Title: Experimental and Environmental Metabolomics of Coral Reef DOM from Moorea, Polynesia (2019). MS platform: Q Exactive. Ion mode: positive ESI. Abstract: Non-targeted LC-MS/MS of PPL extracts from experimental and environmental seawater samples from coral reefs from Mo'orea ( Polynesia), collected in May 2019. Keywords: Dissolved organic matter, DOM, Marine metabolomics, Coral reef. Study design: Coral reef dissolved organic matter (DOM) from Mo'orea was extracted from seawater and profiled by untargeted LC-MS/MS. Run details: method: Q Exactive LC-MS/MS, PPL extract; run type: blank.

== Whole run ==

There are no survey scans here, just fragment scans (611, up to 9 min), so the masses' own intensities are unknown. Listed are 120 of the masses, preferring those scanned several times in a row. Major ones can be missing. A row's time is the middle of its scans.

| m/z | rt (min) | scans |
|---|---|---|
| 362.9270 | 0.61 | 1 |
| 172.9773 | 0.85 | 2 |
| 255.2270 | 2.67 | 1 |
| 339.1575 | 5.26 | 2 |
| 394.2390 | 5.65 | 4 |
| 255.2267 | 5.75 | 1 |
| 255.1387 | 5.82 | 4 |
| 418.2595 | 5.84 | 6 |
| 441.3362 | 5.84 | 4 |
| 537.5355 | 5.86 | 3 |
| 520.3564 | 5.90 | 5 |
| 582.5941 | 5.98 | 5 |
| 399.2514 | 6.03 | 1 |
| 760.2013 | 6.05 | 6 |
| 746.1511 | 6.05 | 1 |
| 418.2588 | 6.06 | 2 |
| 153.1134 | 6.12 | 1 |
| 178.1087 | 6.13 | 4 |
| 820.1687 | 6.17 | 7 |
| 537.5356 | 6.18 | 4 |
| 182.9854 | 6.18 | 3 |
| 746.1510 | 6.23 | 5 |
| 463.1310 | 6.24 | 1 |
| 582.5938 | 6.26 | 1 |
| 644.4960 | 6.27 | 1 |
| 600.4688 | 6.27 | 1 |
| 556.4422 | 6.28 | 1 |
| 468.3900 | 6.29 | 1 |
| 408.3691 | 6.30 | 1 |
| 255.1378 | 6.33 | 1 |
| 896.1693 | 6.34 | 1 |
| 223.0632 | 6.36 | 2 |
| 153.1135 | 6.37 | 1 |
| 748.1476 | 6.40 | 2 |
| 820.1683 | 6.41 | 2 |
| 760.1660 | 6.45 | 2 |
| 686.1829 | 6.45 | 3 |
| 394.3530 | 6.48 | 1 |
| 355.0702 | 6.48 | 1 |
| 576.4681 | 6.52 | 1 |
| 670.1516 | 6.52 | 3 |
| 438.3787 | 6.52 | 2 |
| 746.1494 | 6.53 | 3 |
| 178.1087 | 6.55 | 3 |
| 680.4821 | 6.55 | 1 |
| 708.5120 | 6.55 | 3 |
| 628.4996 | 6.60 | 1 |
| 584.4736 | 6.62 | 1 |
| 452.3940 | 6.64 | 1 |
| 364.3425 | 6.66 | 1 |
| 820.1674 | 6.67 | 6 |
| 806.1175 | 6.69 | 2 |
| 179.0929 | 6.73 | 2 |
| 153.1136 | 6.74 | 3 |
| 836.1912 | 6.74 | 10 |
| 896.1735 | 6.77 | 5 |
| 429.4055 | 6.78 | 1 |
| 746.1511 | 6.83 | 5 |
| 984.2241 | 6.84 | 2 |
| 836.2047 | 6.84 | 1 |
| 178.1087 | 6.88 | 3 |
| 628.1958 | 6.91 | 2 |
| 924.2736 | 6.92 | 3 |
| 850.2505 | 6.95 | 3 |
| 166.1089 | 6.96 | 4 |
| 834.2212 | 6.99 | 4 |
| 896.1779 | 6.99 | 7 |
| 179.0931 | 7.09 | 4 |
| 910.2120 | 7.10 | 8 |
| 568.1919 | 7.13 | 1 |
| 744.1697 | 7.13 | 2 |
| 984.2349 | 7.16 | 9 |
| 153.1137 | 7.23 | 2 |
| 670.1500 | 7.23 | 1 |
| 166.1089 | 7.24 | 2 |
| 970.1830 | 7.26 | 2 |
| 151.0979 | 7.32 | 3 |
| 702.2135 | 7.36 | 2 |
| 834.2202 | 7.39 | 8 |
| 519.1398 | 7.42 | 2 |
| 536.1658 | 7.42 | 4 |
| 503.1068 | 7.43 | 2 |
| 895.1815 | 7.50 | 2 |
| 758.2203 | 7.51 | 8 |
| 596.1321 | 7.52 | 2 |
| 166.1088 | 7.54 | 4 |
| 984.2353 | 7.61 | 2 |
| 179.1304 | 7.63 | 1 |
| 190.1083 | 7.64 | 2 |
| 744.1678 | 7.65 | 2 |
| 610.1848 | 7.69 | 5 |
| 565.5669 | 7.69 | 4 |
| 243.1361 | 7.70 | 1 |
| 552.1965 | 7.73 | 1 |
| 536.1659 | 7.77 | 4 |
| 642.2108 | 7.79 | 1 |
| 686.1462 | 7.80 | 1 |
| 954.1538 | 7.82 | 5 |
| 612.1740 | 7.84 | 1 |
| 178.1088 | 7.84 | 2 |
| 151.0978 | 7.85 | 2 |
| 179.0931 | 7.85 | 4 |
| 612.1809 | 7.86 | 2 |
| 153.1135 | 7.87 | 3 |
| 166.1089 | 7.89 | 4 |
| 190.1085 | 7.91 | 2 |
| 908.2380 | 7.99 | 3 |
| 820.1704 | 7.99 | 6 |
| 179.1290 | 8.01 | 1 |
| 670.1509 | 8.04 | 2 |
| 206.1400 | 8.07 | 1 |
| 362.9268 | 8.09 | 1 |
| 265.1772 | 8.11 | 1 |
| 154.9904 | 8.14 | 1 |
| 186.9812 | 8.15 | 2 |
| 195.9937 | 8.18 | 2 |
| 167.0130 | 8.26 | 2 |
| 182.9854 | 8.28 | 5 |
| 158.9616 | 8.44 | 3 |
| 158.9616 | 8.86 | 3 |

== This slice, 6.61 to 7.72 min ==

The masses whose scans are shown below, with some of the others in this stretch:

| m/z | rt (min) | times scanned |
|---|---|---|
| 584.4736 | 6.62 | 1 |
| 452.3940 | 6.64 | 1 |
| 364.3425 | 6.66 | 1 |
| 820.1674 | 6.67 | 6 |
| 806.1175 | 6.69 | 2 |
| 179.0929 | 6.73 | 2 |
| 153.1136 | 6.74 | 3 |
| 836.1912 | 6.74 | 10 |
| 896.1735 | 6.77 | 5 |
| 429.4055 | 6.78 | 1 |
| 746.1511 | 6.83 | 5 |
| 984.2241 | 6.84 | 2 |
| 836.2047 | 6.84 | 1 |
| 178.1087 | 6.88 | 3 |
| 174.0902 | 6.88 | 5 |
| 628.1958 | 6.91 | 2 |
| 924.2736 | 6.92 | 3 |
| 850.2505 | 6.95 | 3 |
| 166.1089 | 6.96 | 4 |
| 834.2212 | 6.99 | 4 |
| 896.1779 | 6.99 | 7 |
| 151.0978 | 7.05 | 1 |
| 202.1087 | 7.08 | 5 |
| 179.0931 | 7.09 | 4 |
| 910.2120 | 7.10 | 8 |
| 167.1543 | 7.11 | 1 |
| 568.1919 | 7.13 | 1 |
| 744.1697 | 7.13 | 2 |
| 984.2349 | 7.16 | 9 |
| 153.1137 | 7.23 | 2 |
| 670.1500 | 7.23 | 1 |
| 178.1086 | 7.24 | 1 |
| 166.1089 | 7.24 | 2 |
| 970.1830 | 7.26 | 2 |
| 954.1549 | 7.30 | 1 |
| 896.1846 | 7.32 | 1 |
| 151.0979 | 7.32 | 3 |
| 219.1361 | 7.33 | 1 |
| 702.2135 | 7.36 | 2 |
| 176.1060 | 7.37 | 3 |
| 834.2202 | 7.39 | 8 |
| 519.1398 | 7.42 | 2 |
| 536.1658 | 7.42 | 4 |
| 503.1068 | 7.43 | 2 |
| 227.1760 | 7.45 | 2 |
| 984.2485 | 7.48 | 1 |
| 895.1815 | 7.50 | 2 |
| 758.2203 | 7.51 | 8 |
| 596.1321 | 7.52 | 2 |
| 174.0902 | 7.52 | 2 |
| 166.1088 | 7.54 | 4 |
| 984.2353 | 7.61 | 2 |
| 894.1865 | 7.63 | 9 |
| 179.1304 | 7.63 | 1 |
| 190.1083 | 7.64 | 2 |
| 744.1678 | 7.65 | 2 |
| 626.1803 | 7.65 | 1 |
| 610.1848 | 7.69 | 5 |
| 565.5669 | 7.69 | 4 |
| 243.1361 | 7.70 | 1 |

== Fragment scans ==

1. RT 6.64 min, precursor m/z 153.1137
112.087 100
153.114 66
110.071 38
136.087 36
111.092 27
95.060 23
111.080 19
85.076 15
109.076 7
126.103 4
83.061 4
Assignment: Ion formula C7H13N4+; adduct and structure open.
Peaks:
85.076 = C4H9N2+ (C3H4N2 lost)
95.060 = C5H7N2+ (C2H6N2 lost)
109.076 = C6H9N2+ (CH4N2 lost)
110.071 = C5H8N3+ (C2H5N lost)
111.092 = C6H11N2+ (CH2N2 lost)
112.087 = C5H10N3+ (C2H3N lost)
126.103 = C6H12N3+ (HCN lost)
136.087 = C7H10N3+ (NH3 lost)
153.114 = C7H13N4+ precursor

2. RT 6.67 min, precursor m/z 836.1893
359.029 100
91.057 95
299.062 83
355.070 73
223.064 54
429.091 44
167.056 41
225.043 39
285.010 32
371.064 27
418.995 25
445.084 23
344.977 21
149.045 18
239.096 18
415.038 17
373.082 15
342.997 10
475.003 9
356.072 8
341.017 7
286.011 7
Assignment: Reads as siloxane background ion.

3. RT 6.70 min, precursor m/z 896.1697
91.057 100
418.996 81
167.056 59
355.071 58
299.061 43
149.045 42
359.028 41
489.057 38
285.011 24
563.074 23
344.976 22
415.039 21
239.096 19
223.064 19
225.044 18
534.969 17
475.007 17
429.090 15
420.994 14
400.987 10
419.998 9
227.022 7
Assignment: Reads as siloxane background ion.

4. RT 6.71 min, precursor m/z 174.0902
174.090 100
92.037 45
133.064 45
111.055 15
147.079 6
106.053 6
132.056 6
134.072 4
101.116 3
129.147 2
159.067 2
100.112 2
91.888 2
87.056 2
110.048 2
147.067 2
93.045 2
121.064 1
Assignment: Precursor loses HCN to 147.079. By mass alone: 134.072 C7H8N3+, 132.056 C7H6N3+. Formula: undetermined. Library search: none.

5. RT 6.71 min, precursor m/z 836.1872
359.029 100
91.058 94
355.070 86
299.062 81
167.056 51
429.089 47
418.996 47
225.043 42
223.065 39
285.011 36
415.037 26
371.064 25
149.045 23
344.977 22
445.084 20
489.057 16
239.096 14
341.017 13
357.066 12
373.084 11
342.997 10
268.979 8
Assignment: Reads as siloxane background ion.

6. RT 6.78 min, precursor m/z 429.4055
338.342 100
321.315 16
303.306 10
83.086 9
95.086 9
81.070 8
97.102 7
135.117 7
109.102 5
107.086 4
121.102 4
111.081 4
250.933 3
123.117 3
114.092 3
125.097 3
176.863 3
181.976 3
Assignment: Ion formula C25H53N2O3+; adduct and structure open.
Peaks:
81.070 = C6H9+
83.086 = C6H11+
95.086 = C7H11+
97.102 = C7H13+
107.086 = C8H11+
109.102 = C8H13+
135.117 = C10H15+
303.306 = C22H39+
321.315 = C22H41O+
338.342 = C22H44NO+ (C3H9NO2 lost)

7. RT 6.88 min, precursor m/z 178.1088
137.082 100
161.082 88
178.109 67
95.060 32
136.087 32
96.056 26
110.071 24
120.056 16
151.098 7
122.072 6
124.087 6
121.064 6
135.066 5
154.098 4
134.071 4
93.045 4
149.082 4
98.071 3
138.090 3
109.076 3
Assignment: Ion formula C8H12N5+; adduct and structure open.
Peaks:
95.060 = C5H7N2+ (C3H5N3 lost)
96.056 = C4H6N3+ (C4H6N2 lost)
110.071 = C5H8N3+ (C3H4N2 lost)
120.056 = C6H6N3+ (C2H6N2 lost)
122.072 = C6H8N3+ (C2H4N2 lost)
124.087 = C6H10N3+ (C2H2N2 lost)
135.066 = C6H7N4+ (C2H5N lost)
136.087 = C7H10N3+ (CH2N2 lost)
137.082 = C6H9N4+ (C2H3N lost)
151.098 = C7H11N4+ (HCN lost)
161.082 = C8H9N4+ (NH3 lost)
178.109 = C8H12N5+ precursor

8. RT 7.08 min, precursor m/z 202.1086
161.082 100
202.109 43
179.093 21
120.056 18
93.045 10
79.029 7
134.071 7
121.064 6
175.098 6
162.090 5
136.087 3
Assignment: Ion formula C10H12N5+; adduct and structure open.
Peaks:
79.029 = C4H3N2+
93.045 = C5H5N2+
120.056 = C6H6N3+ (C4H6N2 lost)
134.071 = C7H8N3+ (C3H4N2 lost)
161.082 = C8H9N4+ (C2H3N lost)
175.098 = C9H11N4+ (HCN lost)
202.109 = C10H12N5+ precursor

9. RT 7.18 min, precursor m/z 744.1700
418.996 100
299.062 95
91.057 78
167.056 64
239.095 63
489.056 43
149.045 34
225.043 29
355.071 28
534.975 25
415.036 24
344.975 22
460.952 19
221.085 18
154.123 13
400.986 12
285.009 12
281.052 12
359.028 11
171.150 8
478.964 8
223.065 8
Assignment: By mass alone: 154.123 C9H16NO+, 149.045 C5H9O5+. Formula: undetermined. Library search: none.

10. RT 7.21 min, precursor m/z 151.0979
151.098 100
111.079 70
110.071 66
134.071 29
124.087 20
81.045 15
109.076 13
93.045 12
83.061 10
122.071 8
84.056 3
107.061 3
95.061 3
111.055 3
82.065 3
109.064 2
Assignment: Ion formula C7H11N4+; adduct and structure open.
Peaks:
81.045 = C4H5N2+ (C3H6N2 lost)
83.061 = C4H7N2+ (C3H4N2 lost)
84.056 = C3H6N3+ (C4H5N lost)
93.045 = C5H5N2+ (C2H6N2 lost)
107.061 = C6H7N2+ (CH4N2 lost)
109.076 = C6H9N2+ (CH2N2 lost)
110.071 = C5H8N3+ (C2H3N lost)
122.071 = C6H8N3+ (CH3N lost)
124.087 = C6H10N3+ (HCN lost)
134.071 = C7H8N3+ (NH3 lost)
151.098 = C7H11N4+ precursor

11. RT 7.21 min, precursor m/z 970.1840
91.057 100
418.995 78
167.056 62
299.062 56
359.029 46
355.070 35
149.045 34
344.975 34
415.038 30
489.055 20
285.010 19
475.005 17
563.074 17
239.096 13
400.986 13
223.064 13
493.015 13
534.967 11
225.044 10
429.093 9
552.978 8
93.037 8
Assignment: Reads as siloxane background ion.

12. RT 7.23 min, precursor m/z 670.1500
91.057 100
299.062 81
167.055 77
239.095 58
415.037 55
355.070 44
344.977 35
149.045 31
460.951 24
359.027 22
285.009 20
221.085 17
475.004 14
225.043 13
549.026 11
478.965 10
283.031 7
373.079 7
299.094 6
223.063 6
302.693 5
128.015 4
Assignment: Reads as siloxane background ion.

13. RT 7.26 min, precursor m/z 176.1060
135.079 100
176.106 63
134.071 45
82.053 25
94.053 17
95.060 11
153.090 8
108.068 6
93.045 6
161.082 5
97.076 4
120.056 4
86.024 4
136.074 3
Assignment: By mass alone: 161.082 C8H9N4+, 134.071 C7H8N3+. Formula: undetermined. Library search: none.

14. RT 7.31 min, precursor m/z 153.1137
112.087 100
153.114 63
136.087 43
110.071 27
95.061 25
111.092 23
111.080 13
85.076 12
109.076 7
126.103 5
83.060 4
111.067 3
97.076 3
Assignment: Ion formula C7H13N4+; adduct and structure open.
Peaks:
85.076 = C4H9N2+ (C3H4N2 lost)
95.061 = C5H7N2+ (C2H6N2 lost)
109.076 = C6H9N2+ (CH4N2 lost)
110.071 = C5H8N3+ (C2H5N lost)
111.092 = C6H11N2+ (CH2N2 lost)
112.087 = C5H10N3+ (C2H3N lost)
126.103 = C6H12N3+ (HCN lost)
136.087 = C7H10N3+ (NH3 lost)
153.114 = C7H13N4+ precursor

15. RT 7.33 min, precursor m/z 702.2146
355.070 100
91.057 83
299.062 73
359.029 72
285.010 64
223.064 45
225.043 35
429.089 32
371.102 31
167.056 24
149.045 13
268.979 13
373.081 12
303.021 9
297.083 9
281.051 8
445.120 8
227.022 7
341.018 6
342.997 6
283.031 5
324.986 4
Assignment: Reads as siloxane background ion.

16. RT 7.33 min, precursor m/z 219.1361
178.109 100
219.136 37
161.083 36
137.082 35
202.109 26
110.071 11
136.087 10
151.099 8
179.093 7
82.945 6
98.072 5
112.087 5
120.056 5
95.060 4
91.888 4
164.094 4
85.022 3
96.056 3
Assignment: Ion formula C10H15N6+; adduct and structure open.
Peaks:
95.060 = C5H7N2+
98.072 = C4H8N3+
110.071 = C5H8N3+
112.087 = C5H10N3+
120.056 = C6H6N3+ (C4H9N3 lost)
136.087 = C7H10N3+ (C3H5N3 lost)
137.082 = C6H9N4+ (C4H6N2 lost)
151.099 = C7H11N4+ (C3H4N2 lost)
161.083 = C8H9N4+ (C2H6N2 lost)
178.109 = C8H12N5+ (C2H3N lost)
202.109 = C10H12N5+ (NH3 lost)
219.136 = C10H15N6+ precursor

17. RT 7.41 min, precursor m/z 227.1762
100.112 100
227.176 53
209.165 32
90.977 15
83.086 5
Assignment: [M+H]+ of C12H22N2O2; best candidate, uncertain: 1,8-diazacyclotetradecane-2,7-dione, O=C1CCCCC(=O)NCCCCCCN1.
Peaks:
83.086 = C6H11+
100.112 = C6H14N+
209.165 = C12H21N2O+ (H2O lost)
227.176 = C12H23N2O2+ precursor
Chance of each structure for C12H22N2O2 [M+H]+:
0.65 1,8-diazacyclotetradecane-2,7-dione, O=C1CCCCC(=O)NCCCCCCN1
0.35 other

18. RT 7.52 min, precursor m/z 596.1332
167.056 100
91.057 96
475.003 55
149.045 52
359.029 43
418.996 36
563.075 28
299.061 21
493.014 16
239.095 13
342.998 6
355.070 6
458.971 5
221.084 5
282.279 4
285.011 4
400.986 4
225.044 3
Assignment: Reads as siloxane background ion.

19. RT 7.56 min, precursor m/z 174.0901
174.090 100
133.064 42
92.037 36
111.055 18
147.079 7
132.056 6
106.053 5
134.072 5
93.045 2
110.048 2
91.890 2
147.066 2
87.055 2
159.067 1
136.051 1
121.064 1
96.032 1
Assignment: Precursor loses HCN to 147.079. By mass alone: 134.072 C7H8N3+, 132.056 C7H6N3+. Formula: undetermined. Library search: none.

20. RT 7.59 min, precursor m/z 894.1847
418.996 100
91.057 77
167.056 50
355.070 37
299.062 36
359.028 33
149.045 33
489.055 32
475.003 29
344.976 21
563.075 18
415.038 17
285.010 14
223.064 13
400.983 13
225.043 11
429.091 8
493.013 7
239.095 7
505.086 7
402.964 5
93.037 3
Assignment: Reads as siloxane background ion.

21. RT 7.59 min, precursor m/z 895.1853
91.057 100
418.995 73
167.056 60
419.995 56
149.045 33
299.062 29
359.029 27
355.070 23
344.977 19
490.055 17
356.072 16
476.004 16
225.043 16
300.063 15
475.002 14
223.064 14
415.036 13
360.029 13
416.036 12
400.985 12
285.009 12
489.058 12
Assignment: By mass alone: 149.045 C5H9O5+. Formula: undetermined. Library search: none.

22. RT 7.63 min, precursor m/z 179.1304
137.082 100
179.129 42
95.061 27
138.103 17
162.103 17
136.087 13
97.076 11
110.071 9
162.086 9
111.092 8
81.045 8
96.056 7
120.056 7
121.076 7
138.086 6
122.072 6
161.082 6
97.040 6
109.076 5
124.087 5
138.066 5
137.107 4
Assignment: Precursor loses C3H6 to 137.082. By mass alone: 162.103 C9H12N3+, 138.103 C7H12N3+, 137.082 C6H9N4+, 136.087 C7H10N3+, 122.072 C6H8N3+, 121.076 C7H9N2+, 120.056 C6H6N3+, 111.092 C6H11N2+, 110.071 C5H8N3+, 97.076 C5H9N2+, 96.056 C4H6N3+, 95.061 C5H7N2+, 81.045 C4H5N2+. Formula: undetermined. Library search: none.

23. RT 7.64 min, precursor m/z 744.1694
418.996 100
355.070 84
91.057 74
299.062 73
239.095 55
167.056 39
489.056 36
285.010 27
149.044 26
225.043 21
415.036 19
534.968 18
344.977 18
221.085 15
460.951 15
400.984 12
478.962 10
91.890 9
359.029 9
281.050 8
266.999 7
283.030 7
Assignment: Reads as siloxane background ion.

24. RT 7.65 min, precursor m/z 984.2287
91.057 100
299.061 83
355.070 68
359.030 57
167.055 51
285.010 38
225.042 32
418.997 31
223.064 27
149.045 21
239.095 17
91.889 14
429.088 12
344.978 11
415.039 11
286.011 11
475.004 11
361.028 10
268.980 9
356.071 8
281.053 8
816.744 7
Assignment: Reads as siloxane background ion.

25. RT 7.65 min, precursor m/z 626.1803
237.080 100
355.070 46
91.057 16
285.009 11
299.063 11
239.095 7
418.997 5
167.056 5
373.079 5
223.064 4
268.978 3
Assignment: Reads as siloxane background ion.

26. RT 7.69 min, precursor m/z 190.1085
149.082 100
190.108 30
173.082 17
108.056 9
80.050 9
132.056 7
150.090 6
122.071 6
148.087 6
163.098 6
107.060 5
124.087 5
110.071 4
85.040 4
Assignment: Ion formula C9H12N5+; adduct and structure open.
Peaks:
80.050 = C5H6N+
107.060 = C6H7N2+ (C3H5N3 lost)
108.056 = C5H6N3+ (C4H6N2 lost)
110.071 = C5H8N3+ (C4H4N2 lost)
122.071 = C6H8N3+ (C3H4N2 lost)
124.087 = C6H10N3+ (C3H2N2 lost)
132.056 = C7H6N3+ (C2H6N2 lost)
148.087 = C8H10N3+ (CH2N2 lost)
149.082 = C7H9N4+ (C2H3N lost)
163.098 = C8H11N4+ (HCN lost)
173.082 = C9H9N4+ (NH3 lost)
190.108 = C9H12N5+ precursor

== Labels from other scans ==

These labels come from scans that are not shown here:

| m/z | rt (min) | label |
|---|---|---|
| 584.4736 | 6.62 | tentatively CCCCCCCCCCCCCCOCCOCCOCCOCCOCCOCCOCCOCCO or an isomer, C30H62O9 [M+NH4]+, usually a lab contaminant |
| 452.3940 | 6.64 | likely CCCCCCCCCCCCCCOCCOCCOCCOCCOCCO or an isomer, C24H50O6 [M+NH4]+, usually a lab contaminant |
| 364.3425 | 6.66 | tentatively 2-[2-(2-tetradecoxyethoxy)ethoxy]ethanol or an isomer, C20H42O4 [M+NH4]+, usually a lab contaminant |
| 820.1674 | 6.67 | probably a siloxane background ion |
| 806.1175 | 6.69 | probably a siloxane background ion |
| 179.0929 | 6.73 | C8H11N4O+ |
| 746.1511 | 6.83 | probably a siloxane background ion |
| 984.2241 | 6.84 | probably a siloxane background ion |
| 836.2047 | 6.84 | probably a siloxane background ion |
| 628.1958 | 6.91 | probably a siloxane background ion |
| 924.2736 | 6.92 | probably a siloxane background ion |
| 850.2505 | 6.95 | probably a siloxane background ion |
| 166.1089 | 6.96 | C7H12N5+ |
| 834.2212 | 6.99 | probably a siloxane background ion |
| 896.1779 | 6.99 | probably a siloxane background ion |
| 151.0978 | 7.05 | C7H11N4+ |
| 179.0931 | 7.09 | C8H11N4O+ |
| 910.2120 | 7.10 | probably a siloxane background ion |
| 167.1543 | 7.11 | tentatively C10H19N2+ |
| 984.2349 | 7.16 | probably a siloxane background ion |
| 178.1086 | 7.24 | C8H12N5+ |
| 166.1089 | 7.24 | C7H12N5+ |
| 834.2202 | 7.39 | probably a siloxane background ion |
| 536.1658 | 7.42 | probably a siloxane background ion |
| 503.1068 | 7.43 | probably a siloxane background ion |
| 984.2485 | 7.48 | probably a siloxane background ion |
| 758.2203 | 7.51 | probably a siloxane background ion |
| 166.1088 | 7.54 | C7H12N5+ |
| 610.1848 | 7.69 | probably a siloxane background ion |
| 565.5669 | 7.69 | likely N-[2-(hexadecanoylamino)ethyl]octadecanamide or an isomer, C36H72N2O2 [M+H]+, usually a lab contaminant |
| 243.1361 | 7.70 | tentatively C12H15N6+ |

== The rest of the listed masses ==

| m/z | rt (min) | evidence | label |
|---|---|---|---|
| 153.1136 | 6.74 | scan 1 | C7H13N4+ |
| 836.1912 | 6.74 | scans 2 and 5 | probably a siloxane background ion |
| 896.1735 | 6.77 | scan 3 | probably a siloxane background ion |
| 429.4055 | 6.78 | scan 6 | C25H53N2O3+ |
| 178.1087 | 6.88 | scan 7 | C8H12N5+ |
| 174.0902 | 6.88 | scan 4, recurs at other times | unknown (perhaps background, or a peak's tail) |
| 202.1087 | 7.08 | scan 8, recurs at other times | C10H12N5+ (perhaps background, or a peak's tail) |
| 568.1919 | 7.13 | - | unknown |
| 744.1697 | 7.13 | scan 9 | unknown |
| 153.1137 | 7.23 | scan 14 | C7H13N4+ |
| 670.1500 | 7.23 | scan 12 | probably a siloxane background ion |
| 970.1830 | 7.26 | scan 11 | probably a siloxane background ion |
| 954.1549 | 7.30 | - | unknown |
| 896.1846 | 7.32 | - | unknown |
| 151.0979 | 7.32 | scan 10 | C7H11N4+ |
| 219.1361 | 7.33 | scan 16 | C10H15N6+ |
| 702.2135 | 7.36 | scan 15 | probably a siloxane background ion |
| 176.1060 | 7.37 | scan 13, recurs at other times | unknown (perhaps background, or a peak's tail) |
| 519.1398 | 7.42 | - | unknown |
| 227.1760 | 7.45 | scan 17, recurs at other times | tentatively 1,8-diazacyclotetradecane-2,7-dione, C12H22N2O2 [M+H]+, usually a lab contaminant (perhaps background, or a peak's tail) |
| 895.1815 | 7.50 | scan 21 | unknown |
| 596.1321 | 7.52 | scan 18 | probably a siloxane background ion |
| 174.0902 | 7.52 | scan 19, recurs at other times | unknown (perhaps background, or a peak's tail) |
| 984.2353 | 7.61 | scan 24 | probably a siloxane background ion |
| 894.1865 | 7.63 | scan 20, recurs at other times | probably a siloxane background ion (perhaps background, or a peak's tail) |
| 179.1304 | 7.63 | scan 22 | unknown |
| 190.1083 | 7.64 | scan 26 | C9H12N5+ |
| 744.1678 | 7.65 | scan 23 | probably a siloxane background ion |
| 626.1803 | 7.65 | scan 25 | probably a siloxane background ion |